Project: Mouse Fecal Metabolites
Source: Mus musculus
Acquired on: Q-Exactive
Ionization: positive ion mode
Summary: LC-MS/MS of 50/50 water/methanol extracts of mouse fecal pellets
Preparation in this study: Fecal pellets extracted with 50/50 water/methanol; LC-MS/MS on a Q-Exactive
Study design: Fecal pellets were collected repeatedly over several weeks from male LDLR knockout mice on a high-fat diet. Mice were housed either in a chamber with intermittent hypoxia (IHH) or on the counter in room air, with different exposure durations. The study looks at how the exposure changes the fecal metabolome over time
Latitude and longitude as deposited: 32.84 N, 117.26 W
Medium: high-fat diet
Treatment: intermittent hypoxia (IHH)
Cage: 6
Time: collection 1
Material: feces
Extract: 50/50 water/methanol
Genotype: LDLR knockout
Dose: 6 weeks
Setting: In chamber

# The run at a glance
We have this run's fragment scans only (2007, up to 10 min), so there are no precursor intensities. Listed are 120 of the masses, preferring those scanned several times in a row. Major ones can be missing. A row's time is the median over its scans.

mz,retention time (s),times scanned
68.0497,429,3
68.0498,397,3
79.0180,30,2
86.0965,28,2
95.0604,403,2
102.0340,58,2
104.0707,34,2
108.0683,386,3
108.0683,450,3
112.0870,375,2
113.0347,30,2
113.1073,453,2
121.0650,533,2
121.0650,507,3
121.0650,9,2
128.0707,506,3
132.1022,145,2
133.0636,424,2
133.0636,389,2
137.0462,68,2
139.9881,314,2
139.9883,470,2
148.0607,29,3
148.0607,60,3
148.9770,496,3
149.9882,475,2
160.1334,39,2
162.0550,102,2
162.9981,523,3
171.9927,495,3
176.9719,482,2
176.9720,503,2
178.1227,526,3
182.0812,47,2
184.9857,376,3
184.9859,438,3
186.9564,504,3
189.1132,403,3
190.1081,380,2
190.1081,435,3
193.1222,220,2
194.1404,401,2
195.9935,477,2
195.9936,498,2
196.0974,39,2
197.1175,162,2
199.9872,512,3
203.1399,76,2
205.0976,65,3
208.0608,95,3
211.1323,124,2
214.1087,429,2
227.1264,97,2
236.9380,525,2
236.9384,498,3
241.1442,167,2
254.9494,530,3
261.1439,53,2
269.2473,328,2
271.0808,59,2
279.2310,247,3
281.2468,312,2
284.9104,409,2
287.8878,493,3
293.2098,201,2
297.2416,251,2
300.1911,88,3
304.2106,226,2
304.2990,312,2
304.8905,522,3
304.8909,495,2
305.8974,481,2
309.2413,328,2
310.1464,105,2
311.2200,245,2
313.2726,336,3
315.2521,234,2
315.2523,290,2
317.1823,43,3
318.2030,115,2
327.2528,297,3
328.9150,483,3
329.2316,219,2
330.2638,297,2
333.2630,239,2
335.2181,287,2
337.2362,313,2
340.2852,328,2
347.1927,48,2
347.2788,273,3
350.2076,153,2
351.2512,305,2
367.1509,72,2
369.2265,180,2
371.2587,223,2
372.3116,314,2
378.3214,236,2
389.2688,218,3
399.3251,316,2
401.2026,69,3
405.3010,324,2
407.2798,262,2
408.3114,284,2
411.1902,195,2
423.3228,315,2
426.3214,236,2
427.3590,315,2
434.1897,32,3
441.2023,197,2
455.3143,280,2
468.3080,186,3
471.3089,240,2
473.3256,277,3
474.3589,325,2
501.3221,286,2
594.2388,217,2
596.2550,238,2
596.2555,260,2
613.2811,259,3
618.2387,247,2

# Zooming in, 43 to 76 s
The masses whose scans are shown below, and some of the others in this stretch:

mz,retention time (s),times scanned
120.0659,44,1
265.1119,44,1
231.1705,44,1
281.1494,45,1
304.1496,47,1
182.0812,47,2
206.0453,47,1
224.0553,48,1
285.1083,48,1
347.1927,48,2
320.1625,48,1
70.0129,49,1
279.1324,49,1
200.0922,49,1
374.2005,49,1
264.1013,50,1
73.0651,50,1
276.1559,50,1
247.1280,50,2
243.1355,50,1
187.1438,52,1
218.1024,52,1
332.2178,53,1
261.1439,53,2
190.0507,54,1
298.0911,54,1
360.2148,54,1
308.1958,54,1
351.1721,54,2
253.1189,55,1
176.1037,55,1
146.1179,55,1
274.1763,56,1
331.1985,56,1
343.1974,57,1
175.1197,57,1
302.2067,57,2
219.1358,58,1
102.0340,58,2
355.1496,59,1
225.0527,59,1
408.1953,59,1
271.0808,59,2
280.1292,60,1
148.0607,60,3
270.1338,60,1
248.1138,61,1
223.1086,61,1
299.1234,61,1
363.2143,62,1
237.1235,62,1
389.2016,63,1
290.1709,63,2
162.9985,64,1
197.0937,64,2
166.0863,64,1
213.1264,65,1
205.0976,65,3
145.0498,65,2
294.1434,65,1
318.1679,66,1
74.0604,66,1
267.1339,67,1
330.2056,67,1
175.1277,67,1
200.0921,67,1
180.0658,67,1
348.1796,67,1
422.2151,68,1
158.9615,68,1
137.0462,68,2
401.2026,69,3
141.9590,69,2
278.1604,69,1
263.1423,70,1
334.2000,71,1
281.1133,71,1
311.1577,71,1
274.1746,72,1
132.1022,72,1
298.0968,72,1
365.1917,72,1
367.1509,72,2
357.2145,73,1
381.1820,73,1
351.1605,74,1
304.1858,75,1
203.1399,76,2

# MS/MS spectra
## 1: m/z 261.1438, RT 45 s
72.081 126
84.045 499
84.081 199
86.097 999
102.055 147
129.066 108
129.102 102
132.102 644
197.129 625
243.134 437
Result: Likely formula C11H20N2O5 ([M+H]+, ion C11H21N2O5+). Likely class: Carboxylic acids and derivatives.
Candidates for C11H20N2O5 [M+H]+, with the chance of each:
Glu-Leu, CC(C)CC(NC(=O)C(N)CCC(=O)O)C(=O)O, p=19%
glutamylisoleucine, CCC(C)C(NC(=O)C(N)CCC(=O)O)C(=O)O, p=10%
none of these, p=71%
Fragment ions:
72.081 C4H10N+
84.045 C4H6NO+
84.081 C5H10N+
86.097 C5H12N+
102.055 C4H8NO2+
129.066 C5H9N2O2+
129.102 C6H13N2O+
132.102 C6H14NO2+
197.129 C10H17N2O2+ (CH2O2 + H2O lost)
243.134 C11H19N2O4+ (H2O lost)

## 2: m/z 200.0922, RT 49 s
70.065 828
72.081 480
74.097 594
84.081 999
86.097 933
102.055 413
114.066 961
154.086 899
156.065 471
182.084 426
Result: Composition C9H14NO4+; not identified further.
Fragment ions:
70.065 C4H8N+
72.081 C4H10N+
84.081 C5H10N+
86.097 C5H12N+
102.055 C4H8NO2+ (C5H6O2 lost)
154.086 C8H12NO2+ (CH2O2 lost)
156.065 C7H10NO3+ (C2H4O lost)

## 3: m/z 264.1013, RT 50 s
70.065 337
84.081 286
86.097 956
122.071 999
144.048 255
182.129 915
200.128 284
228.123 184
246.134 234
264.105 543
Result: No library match. Formula: undetermined. By mass alone: 86.097 C5H12N+, 84.081 C5H10N+, 70.065 C4H8N+. Possible markers: 86.097 (leucine or isoleucine immonium), 84.081 (lysine or pipecolate immonium), 70.065 (proline immonium).

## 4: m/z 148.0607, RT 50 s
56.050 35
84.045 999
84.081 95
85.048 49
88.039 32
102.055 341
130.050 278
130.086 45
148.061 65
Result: Level 2: glutamic acid | C5H9NO4 | [M+H]+ | NC(CCC(=O)O)C(=O)O. Compound class: Organic acids and derivatives / Carboxylic acids and derivatives.
Fragment ions:
56.050 C3H6N+ (C2H4O4 lost)
84.045 C4H6NO+ (CH2O2 + H2O lost)
102.055 C4H8NO2+ (CH2O2 lost)
130.050 C5H8NO3+ (H2O lost)
148.061 C5H10NO4+ (precursor)

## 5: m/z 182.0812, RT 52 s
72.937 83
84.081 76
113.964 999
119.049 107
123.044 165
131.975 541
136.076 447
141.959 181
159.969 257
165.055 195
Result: Composition C9H12NO3+; not identified further. Possibly formed in the source. Some main peaks are unassigned, so the spectrum may be mixed.

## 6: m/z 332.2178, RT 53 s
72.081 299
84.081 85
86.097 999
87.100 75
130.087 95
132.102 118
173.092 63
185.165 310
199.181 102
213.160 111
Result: Likely formula C15H29N3O5 ([M+H]+, ion C15H30N3O5+). Likely class: Polypeptides.
Candidates for C15H29N3O5 [M+H]+, with the chance of each:
Ile-Ile-Ser, CCC(C)C(N)C(=O)NC(C(=O)NC(CO)C(=O)O)C(C)CC, p=9%
Ile-Leu-Ser, CCC(C)C(N)C(=O)NC(CC(C)C)C(=O)NC(CO)C(=O)O, p=8%
Leu-Ile-Ser, CCC(C)C(NC(=O)C(N)CC(C)C)C(=O)NC(CO)C(=O)O, p=7%
Leu-Leu-Ser, CC(C)CC(N)C(=O)NC(CC(C)C)C(=O)NC(CO)C(=O)O, p=5%
none of these, p=71%
Fragment ions:
72.081 C4H10N+
84.081 C5H10N+
86.097 C5H12N+
130.087 C6H12NO2+
132.102 C6H14NO2+
173.092 C7H13N2O3+
185.165 C10H21N2O+
199.181 C11H23N2O+
213.160 C11H21N2O2+

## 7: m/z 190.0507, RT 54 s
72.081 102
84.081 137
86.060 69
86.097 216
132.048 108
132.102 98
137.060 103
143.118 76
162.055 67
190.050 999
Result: Ion formula probably C10H8NO3+. This spectrum alone may not be enough to confirm it.

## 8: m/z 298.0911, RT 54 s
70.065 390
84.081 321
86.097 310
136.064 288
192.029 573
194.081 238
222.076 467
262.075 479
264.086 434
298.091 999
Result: Ion formula probably C13H16NO7+.
Fragment ions:
70.065 C4H8N+
84.081 C5H10N+
86.097 C5H12N+
192.029 C9H6NO4+
194.081 C10H12NO3+
222.076 C11H12NO4+ (C2H4O3 lost)
298.091 C13H16NO7+ (precursor)

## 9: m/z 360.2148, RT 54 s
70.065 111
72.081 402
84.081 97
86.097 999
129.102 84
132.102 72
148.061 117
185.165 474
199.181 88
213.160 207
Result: Tentatively Leu-Val-Glu, CC(C)CC(N)C(=O)NC(C(=O)NC(CCC(=O)O)C(=O)O)C(C)C or a related isomer (C16H29N3O6, [M+H]+). Likely class: Polypeptides.
Candidates for C16H29N3O6 [M+H]+, with the chance of each:
Leu-Val-Glu, CC(C)CC(N)C(=O)NC(C(=O)NC(CCC(=O)O)C(=O)O)C(C)C, p=8%
Val-Leu-Glu, CC(C)CC(NC(=O)C(N)C(C)C)C(=O)NC(CCC(=O)O)C(=O)O, p=6%
none of these, p=86%
Fragment ions:
70.065 C4H8N+
72.081 C4H10N+
84.081 C5H10N+
86.097 C5H12N+
129.102 C6H13N2O+
132.102 C6H14NO2+
148.061 C5H10NO4+
185.165 C10H21N2O+
199.181 C11H23N2O+
213.160 C11H21N2O2+

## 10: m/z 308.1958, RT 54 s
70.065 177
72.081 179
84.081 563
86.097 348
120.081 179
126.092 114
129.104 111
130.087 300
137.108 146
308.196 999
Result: Likely formula C16H25N3O3 ([M+H]+, ion C16H26N3O3+). This scan alone may not settle the call.
Fragment ions:
70.065 C4H8N+
72.081 C4H10N+
84.081 C5H10N+
86.097 C5H12N+
120.081 C8H10N+
126.092 C7H12NO+
130.087 C6H12NO2+
137.108 C8H13N2+
308.196 C16H26N3O3+ (precursor)

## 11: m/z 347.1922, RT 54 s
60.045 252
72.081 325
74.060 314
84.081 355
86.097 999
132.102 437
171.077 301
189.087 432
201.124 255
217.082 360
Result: Likely formula C14H26N4O6 ([M+H]+, ion C14H27N4O6+).
Fragment ions:
60.045 C2H6NO+
72.081 C4H10N+
74.060 C3H8NO+
84.081 C5H10N+
86.097 C5H12N+
132.102 C6H14NO2+
171.077 C7H11N2O3+
189.087 C7H13N2O4+
201.124 C9H17N2O3+
217.082 C8H13N2O5+

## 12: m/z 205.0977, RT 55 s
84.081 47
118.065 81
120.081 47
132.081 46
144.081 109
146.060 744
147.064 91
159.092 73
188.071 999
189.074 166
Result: Tryptophan, C11H12N2O2, [M+H]+, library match (level 2). SMILES NC(Cc1c[nH]c2ccccc12)C(=O)O Could also be O=C(O)CNCc1c[nH]c2ccccc12. Belongs to Indoles and derivatives.
Fragment ions:
118.065 C8H8N+ (C3H5NO2 lost)
132.081 C9H10N+ (C2H3NO2 lost)
144.081 C10H10N+ (CH3NO2 lost)
146.060 C9H8NO+ (C2H5NO lost)
159.092 C10H11N2+ (CH2O2 lost)
188.071 C11H10NO2+ (NH3 lost)

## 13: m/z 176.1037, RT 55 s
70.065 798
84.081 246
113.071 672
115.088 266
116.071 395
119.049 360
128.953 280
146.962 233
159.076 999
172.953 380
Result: [M+H]+ of C6H13N3O3, probably Citrulline, NC(=O)NCCCC(N)C(=O)O. Likely class: Carboxylic acids and derivatives.
Candidates for C6H13N3O3 [M+H]+, with the chance of each:
Citrulline, NC(=O)NCCCC(N)C(=O)O, p=88%
none of these, p=12%
Fragment ions:
70.065 C4H8N+
84.081 C5H10N+ (CH4N2O3 lost)
113.071 C5H9N2O+ (CH5NO2 lost)
116.071 C5H10NO2+ (piece *CCCC(N)C(=O)O)
159.076 C6H11N2O3+ (NH3 lost)

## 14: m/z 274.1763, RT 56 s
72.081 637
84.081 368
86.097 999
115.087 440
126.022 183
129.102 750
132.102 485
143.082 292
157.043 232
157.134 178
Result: Likely formula C12H23N3O4 ([M+H]+, ion C12H24N3O4+).
Fragment ions:
72.081 C4H10N+
84.081 C5H10N+
86.097 C5H12N+
115.087 C5H11N2O+
129.102 C6H13N2O+
132.102 C6H14NO2+
143.082 C6H11N2O2+
157.134 C8H17N2O+

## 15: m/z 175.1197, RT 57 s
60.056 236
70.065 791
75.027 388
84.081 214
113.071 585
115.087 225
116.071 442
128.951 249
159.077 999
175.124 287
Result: Composition C6H15N4O2+; not identified further.
Fragment ions:
70.065 C4H8N+
84.081 C5H10N+ (CH5N3O2 lost)
113.071 C5H9N2O+ (CH6N2O lost)
115.087 C5H11N2O+ (CH4N2O lost)
116.071 C5H10NO2+ (CH5N3 lost)

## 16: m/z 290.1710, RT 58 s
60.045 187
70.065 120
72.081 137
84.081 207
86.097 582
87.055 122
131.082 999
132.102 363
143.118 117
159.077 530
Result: Likely formula C12H23N3O5 ([M+H]+, ion C12H24N3O5+).
Candidates for C12H23N3O5 [M+H]+, with the chance of each:
Gly-Thr-Leu, CC(C)CC(NC(=O)C(NC(=O)CN)C(C)O)C(=O)O, p=14%
Gly-Thr-Ile, CCC(C)C(NC(=O)C(NC(=O)CN)C(C)O)C(=O)O, p=3%
none of these, p=83%
Fragment ions:
60.045 C2H6NO+
70.065 C4H8N+
72.081 C4H10N+
84.081 C5H10N+
86.097 C5H12N+
87.055 C3H7N2O+
131.082 C5H11N2O2+
132.102 C6H14NO2+
143.118 C7H15N2O+
159.077 C6H11N2O3+

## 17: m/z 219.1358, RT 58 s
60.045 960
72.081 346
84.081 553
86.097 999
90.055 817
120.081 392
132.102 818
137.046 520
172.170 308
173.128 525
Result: Likely formula C9H18N2O4 ([M+H]+, ion C9H19N2O4+). Likely class: Carboxylic acids and derivatives.
Candidates for C9H18N2O4 [M+H]+, with the chance of each:
Ser-Ile, CCC(C)C(NC(=O)C(N)CO)C(=O)O, p=8%
Serylleucine, CC(C)CC(NC(=O)C(N)CO)C(=O)O, p=5%
none of these, p=87%
Fragment ions:
60.045 C2H6NO+
72.081 C4H10N+
84.081 C5H10N+
86.097 C5H12N+
90.055 C3H8NO2+
120.081 C8H10N+
132.102 C6H14NO2+ (C3H5NO2 lost)
173.128 C8H17N2O2+ (CH2O2 lost)

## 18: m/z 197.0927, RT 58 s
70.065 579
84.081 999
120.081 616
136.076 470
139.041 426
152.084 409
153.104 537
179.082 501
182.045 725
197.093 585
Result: Likely formula C9H12N2O3 ([M+H]+, ion C9H13N2O3+).

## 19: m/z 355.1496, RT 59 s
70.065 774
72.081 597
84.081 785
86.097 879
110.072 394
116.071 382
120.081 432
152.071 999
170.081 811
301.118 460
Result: Likely formula C16H22N2O7 ([M+H]+, ion C16H23N2O7+). This scan alone may not settle the call.
Fragment ions:
70.065 C4H8N+
72.081 C4H10N+
84.081 C5H10N+
86.097 C5H12N+
116.071 C5H10NO2+
120.081 C8H10N+
152.071 C8H10NO2+
170.081 C8H12NO3+
301.118 C16H17N2O4+ (3 H2O lost)

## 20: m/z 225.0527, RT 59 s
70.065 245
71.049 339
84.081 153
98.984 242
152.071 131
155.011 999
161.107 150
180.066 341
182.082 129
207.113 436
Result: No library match. Formula: undetermined. By mass alone: 84.081 C5H10N+, 70.065 C4H8N+. Possible markers: 84.081 (lysine or pipecolate immonium), 70.065 (proline immonium).

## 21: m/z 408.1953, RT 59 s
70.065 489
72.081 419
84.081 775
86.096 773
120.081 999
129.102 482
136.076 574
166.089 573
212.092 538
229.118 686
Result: Ion formula probably C16H30N3O9+.
Fragment ions:
70.065 C4H8N+
72.081 C4H10N+
84.081 C5H10N+
86.096 C5H12N+
120.081 C8H10N+
129.102 C6H13N2O+
136.076 C8H10NO+
212.092 C10H14NO4+
229.118 C10H17N2O4+

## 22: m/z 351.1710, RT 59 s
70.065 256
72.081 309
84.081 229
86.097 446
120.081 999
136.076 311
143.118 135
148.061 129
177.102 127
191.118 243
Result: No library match. Formula candidates: C21H23N2O3+, score 0.18. By mass alone: 120.081 C8H10N+, 86.097 C5H12N+, 84.081 C5H10N+, 72.081 C4H10N+, 70.065 C4H8N+. Possible markers: 120.081 (phenylalanine immonium), 86.097 (leucine or isoleucine immonium), 84.081 (lysine or pipecolate immonium).

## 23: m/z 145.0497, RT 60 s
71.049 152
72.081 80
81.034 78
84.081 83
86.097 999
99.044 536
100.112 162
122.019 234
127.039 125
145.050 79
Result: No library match. Formula: undetermined. Losses from the precursor: H2O to 127.039, CH2O2 to 99.044, C2H2O3 to 71.049.

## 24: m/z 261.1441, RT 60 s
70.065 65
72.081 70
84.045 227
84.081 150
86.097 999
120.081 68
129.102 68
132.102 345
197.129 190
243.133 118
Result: Likely formula C11H20N2O5 ([M+H]+, ion C11H21N2O5+). Likely class: Carboxylic acids and derivatives.
Candidates for C11H20N2O5 [M+H]+, with the chance of each:
Glu-Leu, CC(C)CC(NC(=O)C(N)CCC(=O)O)C(=O)O, p=19%
glutamylisoleucine, CCC(C)C(NC(=O)C(N)CCC(=O)O)C(=O)O, p=10%
none of these, p=71%
Fragment ions:
70.065 C4H8N+
72.081 C4H10N+
84.045 C4H6NO+
84.081 C5H10N+
86.097 C5H12N+
120.081 C8H10N+
129.102 C6H13N2O+
132.102 C6H14NO2+
197.129 C10H17N2O2+ (CH2O2 + H2O lost)
243.133 C11H19N2O4+ (H2O lost)

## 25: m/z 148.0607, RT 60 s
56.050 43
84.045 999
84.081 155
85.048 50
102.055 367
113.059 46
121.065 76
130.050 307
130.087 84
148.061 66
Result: Neutral formula C5H9NO4 ([M+H]+); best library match glutamic acid, SMILES NC(CCC(=O)O)C(=O)O.
Fragment ions:
56.050 C3H6N+ (C2H4O4 lost)
84.045 C4H6NO+ (CH2O2 + H2O lost)
102.055 C4H8NO2+ (CH2O2 lost)
130.050 C5H8NO3+ (H2O lost)
148.061 C5H10NO4+ (precursor)

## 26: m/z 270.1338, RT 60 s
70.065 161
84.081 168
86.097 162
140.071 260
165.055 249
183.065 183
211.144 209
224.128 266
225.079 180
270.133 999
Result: Likely formula C13H19NO5 ([M+H]+, ion C13H20NO5+). This scan alone may not settle the call.
Fragment ions:
70.065 C4H8N+
84.081 C5H10N+
86.097 C5H12N+
140.071 C7H10NO2+
165.055 C9H9O3+
183.065 C9H11O4+ (C4H9NO lost)
224.128 C12H18NO3+ (CH2O2 lost)
270.133 C13H20NO5+ (precursor)

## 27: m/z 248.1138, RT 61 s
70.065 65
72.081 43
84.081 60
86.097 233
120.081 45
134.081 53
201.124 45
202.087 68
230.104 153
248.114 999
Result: Likely formula C11H13N5O2 ([M+H]+, ion C11H14N5O2+).
Fragment ions:
70.065 C4H8N+
72.081 C4H10N+
84.081 C5H10N+
120.081 C8H10N+
230.104 C11H12N5O+ (H2O lost)
248.114 C11H14N5O2+ (precursor)

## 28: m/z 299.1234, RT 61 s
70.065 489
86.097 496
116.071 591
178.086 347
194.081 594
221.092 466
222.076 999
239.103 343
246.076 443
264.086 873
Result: Ion formula probably C13H19N2O6+.
Candidates for C13H15NO6 [M+NH4]+, with the chance of each:
O=C(O)CCc1cc(O)c2n(c1=O)C(C(=O)O)CCC2, p=16%
none of these, p=84%
Fragment ions:
70.065 C4H8N+
86.097 C5H12N+
116.071 C5H10NO2+
178.086 C10H12NO2+
194.081 C10H12NO3+
221.092 C11H13N2O3+ (C2H6O3 lost)
222.076 C11H12NO4+ (C2H7NO2 lost)
239.103 C11H15N2O4+ (C2H4O2 lost)
246.076 C13H12NO4+ (2 H2O + NH3 lost)
264.086 C13H14NO5+ (H2O + NH3 lost)

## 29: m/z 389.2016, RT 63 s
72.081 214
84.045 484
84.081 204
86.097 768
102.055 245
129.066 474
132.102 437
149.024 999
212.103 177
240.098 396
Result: Likely formula C16H28N4O7 ([M+H]+, ion C16H29N4O7+).
Candidates for C16H28N4O7 [M+H]+, with the chance of each:
Gln-Glu-Ile, CCC(C)C(NC(=O)C(CCC(=O)O)NC(=O)C(N)CCC(N)=O)C(=O)O, p=7%
Gln-Glu-Leu, CC(C)CC(NC(=O)C(CCC(=O)O)NC(=O)C(N)CCC(N)=O)C(=O)O, p=6%
Glu-Gln-Leu, CC(C)CC(NC(=O)C(CCC(N)=O)NC(=O)C(N)CCC(=O)O)C(=O)O, p=3%
none of these, p=84%
Fragment ions:
72.081 C4H10N+
84.045 C4H6NO+
84.081 C5H10N+
86.097 C5H12N+
102.055 C4H8NO2+
129.066 C5H9N2O2+
132.102 C6H14NO2+
149.024 C8H5O3+
212.103 C9H14N3O3+
240.098 C10H14N3O4+

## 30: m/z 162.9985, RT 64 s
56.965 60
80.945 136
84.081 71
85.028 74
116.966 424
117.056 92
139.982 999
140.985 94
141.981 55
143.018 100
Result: Reads as inorganic or metal-containing ion.

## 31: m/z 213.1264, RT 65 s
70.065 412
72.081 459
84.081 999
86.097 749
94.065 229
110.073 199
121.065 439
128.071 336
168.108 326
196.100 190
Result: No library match. Formula: undetermined. Losses from the precursor: NH3 to 196.100.

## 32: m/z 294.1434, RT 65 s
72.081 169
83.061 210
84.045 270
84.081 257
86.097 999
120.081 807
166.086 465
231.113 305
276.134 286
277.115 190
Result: Tentatively Gln-Phe, NC(=O)CCC(N)C(=O)NC(Cc1ccccc1)C(=O)O or a related isomer (C14H19N3O4, [M+H]+). Likely class: Carboxylic acids and derivatives.
Candidates for C14H19N3O4 [M+H]+, with the chance of each:
Gln-Phe, NC(=O)CCC(N)C(=O)NC(Cc1ccccc1)C(=O)O, p=42%
Phe-Gln, NC(=O)CCC(NC(=O)C(N)Cc1ccccc1)C(=O)O, p=3%
none of these, p=55%
Fragment ions:
72.081 C4H10N+
83.061 C4H7N2+
84.045 C4H6NO+
84.081 C5H10N+
86.097 C5H12N+
120.081 C8H10N+
166.086 C9H12NO2+
231.113 C13H15N2O2+ (CH5NO2 lost)
276.134 C14H18N3O3+ (H2O lost)

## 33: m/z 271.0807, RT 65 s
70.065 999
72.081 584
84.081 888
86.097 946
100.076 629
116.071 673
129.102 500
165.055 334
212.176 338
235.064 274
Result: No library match. Formula: undetermined. By mass alone: 116.071 C5H10NO2+, 84.081 C5H10N+, 70.065 C4H8N+. Possible markers: 84.081 (lysine or pipecolate immonium), 70.065 (proline immonium).

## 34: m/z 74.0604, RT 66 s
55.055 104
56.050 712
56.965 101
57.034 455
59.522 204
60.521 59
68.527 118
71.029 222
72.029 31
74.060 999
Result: Likely formula C3H7NO ([M+H]+, ion C3H8NO+).
Candidates for C3H7NO [M+H]+, with the chance of each:
Aminoacetone, CC(=O)CN, p=13%
Propanamide, CCC(N)=O, p=4%
3-Aminopropanal, NCCC=O, p=3%
none of these, p=80%
Fragment ions:
56.050 C3H6N+ (H2O lost)
57.034 C3H5O+ (NH3 lost)
74.060 C3H8NO+ (precursor)

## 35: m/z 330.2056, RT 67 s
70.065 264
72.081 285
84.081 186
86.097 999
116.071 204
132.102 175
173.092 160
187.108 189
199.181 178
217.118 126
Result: Likely formula C15H27N3O5 ([M+H]+, ion C15H28N3O5+).
Fragment ions:
70.065 C4H8N+
72.081 C4H10N+
84.081 C5H10N+
86.097 C5H12N+
116.071 C5H10NO2+
132.102 C6H14NO2+
173.092 C7H13N2O3+
187.108 C8H15N2O3+
199.181 C11H23N2O+
217.118 C9H17N2O4+

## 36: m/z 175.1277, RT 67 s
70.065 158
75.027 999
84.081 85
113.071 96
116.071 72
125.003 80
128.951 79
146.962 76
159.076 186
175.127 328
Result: Ion formula probably C8H19N2S+.
Fragment ions:
70.065 C4H8N+
75.027 C3H7S+
84.081 C5H10N+ (C3H9NS lost)
175.127 C8H19N2S+ (precursor)

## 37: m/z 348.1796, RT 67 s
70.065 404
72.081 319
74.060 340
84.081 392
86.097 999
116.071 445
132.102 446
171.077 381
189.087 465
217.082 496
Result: Tentatively Thr-Asp-Ile, CCC(C)C(NC(=O)C(CC(=O)O)NC(=O)C(N)C(C)O)C(=O)O or a related isomer (C14H25N3O7, [M+H]+). This scan alone may not settle the call.
Candidates for C14H25N3O7 [M+H]+, with the chance of each:
Thr-Asp-Ile, CCC(C)C(NC(=O)C(CC(=O)O)NC(=O)C(N)C(C)O)C(=O)O, p=24%
Thr-Asp-Leu, CC(C)CC(NC(=O)C(CC(=O)O)NC(=O)C(N)C(C)O)C(=O)O, p=8%
none of these, p=68%
Fragment ions:
70.065 C4H8N+
72.081 C4H10N+
74.060 C3H8NO+
84.081 C5H10N+
86.097 C5H12N+
116.071 C5H10NO2+
132.102 C6H14NO2+
171.077 C7H11N2O3+
189.087 C7H13N2O4+
217.082 C8H13N2O5+

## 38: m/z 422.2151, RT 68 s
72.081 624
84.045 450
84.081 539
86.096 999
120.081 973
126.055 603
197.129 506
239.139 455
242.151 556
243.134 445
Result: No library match. Formula: undetermined. Losses from the precursor: C6H12O6 to 242.151. By mass alone: 120.081 C8H10N+, 86.096 C5H12N+, 84.081 C5H10N+, 84.045 C4H6NO+, 72.081 C4H10N+. Possible markers: 120.081 (phenylalanine immonium), 86.096 (leucine or isoleucine immonium), 84.081 (lysine or pipecolate immonium).

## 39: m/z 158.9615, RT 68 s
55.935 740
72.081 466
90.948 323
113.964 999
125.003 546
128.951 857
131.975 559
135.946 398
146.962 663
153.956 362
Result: Reads as salt cluster ion.

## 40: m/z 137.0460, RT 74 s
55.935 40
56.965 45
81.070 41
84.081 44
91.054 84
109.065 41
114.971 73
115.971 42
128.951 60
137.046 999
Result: Likely formula C5H4N4O ([M+H]+, ion C5H5N4O+).

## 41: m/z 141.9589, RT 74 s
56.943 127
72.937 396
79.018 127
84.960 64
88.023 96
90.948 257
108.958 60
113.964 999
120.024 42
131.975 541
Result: Reads as inorganic or metal-containing ion.

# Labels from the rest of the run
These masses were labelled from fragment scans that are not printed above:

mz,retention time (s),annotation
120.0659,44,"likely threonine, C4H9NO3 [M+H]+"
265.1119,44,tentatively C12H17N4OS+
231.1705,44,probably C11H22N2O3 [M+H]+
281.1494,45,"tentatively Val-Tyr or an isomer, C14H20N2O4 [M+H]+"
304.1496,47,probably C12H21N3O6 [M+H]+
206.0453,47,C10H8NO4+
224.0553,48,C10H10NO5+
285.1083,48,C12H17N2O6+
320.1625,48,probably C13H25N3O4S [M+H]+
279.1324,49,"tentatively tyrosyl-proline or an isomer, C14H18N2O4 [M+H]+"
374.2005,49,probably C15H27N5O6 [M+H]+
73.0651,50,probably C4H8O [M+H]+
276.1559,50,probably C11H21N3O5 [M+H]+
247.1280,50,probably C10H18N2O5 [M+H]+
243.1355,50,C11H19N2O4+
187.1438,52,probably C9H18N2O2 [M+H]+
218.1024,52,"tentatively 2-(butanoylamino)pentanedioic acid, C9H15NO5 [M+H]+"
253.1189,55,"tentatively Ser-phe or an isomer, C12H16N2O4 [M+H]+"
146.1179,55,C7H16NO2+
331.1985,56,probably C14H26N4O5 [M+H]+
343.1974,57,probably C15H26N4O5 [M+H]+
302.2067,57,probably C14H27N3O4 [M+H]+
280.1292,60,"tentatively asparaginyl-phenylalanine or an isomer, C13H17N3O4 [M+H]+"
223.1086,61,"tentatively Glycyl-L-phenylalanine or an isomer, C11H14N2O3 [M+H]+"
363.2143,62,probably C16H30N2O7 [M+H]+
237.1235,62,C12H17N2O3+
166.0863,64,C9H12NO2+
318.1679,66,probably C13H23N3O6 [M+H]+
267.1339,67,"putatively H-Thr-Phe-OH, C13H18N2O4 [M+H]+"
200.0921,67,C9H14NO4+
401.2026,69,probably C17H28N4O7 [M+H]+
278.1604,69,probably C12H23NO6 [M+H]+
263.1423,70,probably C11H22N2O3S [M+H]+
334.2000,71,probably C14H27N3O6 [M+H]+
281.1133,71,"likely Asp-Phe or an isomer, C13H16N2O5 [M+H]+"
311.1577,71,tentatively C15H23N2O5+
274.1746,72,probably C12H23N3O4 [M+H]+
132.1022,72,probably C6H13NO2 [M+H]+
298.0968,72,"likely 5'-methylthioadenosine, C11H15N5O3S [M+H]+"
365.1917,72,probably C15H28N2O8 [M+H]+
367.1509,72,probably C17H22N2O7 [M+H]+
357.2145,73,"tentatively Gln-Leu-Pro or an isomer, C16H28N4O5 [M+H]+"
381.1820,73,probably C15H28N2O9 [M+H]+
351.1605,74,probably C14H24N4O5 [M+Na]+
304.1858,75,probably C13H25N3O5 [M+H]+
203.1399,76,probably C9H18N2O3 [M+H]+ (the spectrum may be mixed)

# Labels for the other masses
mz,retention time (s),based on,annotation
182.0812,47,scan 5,probably C9H12NO3+ (the spectrum may be mixed)
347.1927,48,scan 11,probably C14H26N4O6 [M+H]+
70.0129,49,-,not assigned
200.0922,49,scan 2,C9H14NO4+
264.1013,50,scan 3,not assigned
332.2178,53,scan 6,probably C15H29N3O5 [M+H]+
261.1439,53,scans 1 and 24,probably C11H20N2O5 [M+H]+
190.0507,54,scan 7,tentatively C10H8NO3+
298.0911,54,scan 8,tentatively C13H16NO7+
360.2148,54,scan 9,"tentatively Leu-Val-Glu or an isomer, C16H29N3O6 [M+H]+"
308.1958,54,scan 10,probably C16H25N3O3 [M+H]+
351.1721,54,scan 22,not assigned
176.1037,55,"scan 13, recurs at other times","likely Citrulline, C6H13N3O3 [M+H]+ (perhaps background, or a peak's tail)"
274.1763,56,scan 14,probably C12H23N3O4 [M+H]+
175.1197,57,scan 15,C6H15N4O2+
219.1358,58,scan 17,probably C9H18N2O4 [M+H]+
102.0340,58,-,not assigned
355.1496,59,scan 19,probably C16H22N2O7 [M+H]+
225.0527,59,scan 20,not assigned
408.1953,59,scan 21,tentatively C16H30N3O9+
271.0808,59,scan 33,not assigned
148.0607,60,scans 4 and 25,"putatively glutamic acid, C5H9NO4 [M+H]+"
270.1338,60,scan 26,probably C13H19NO5 [M+H]+
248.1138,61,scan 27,probably C11H13N5O2 [M+H]+
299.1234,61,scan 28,tentatively C13H19N2O6+
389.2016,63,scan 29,probably C16H28N4O7 [M+H]+
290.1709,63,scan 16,probably C12H23N3O5 [M+H]+
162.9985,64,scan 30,probably an inorganic or metal-containing ion
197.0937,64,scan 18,probably C9H12N2O3 [M+H]+
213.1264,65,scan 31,not assigned
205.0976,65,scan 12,"putatively Tryptophan or an isomer, C11H12N2O2 [M+H]+"
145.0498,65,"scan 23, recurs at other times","not assigned (perhaps background, or a peak's tail)"
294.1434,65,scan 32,"tentatively Gln-Phe or an isomer, C14H19N3O4 [M+H]+"
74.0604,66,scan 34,probably C3H7NO [M+H]+
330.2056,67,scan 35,probably C15H27N3O5 [M+H]+
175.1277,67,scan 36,tentatively C8H19N2S+
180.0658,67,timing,probably [M+H-NH3]+ of the molecule that gives 197.0937 (C9H12N2O3)
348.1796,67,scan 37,"tentatively Thr-Asp-Ile or an isomer, C14H25N3O7 [M+H]+"
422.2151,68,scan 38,not assigned
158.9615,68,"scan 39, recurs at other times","probably a salt cluster ion (perhaps background, or a peak's tail)"
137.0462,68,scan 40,probably C5H4N4O [M+H]+
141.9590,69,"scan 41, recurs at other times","probably an inorganic or metal-containing ion (perhaps background, or a peak's tail)"

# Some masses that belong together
- At 64 s, 2 masses probably come from one molecule, C9H12N2O3: 197.0937 [M+H]+ and 180.0658 [M+H-NH3]+.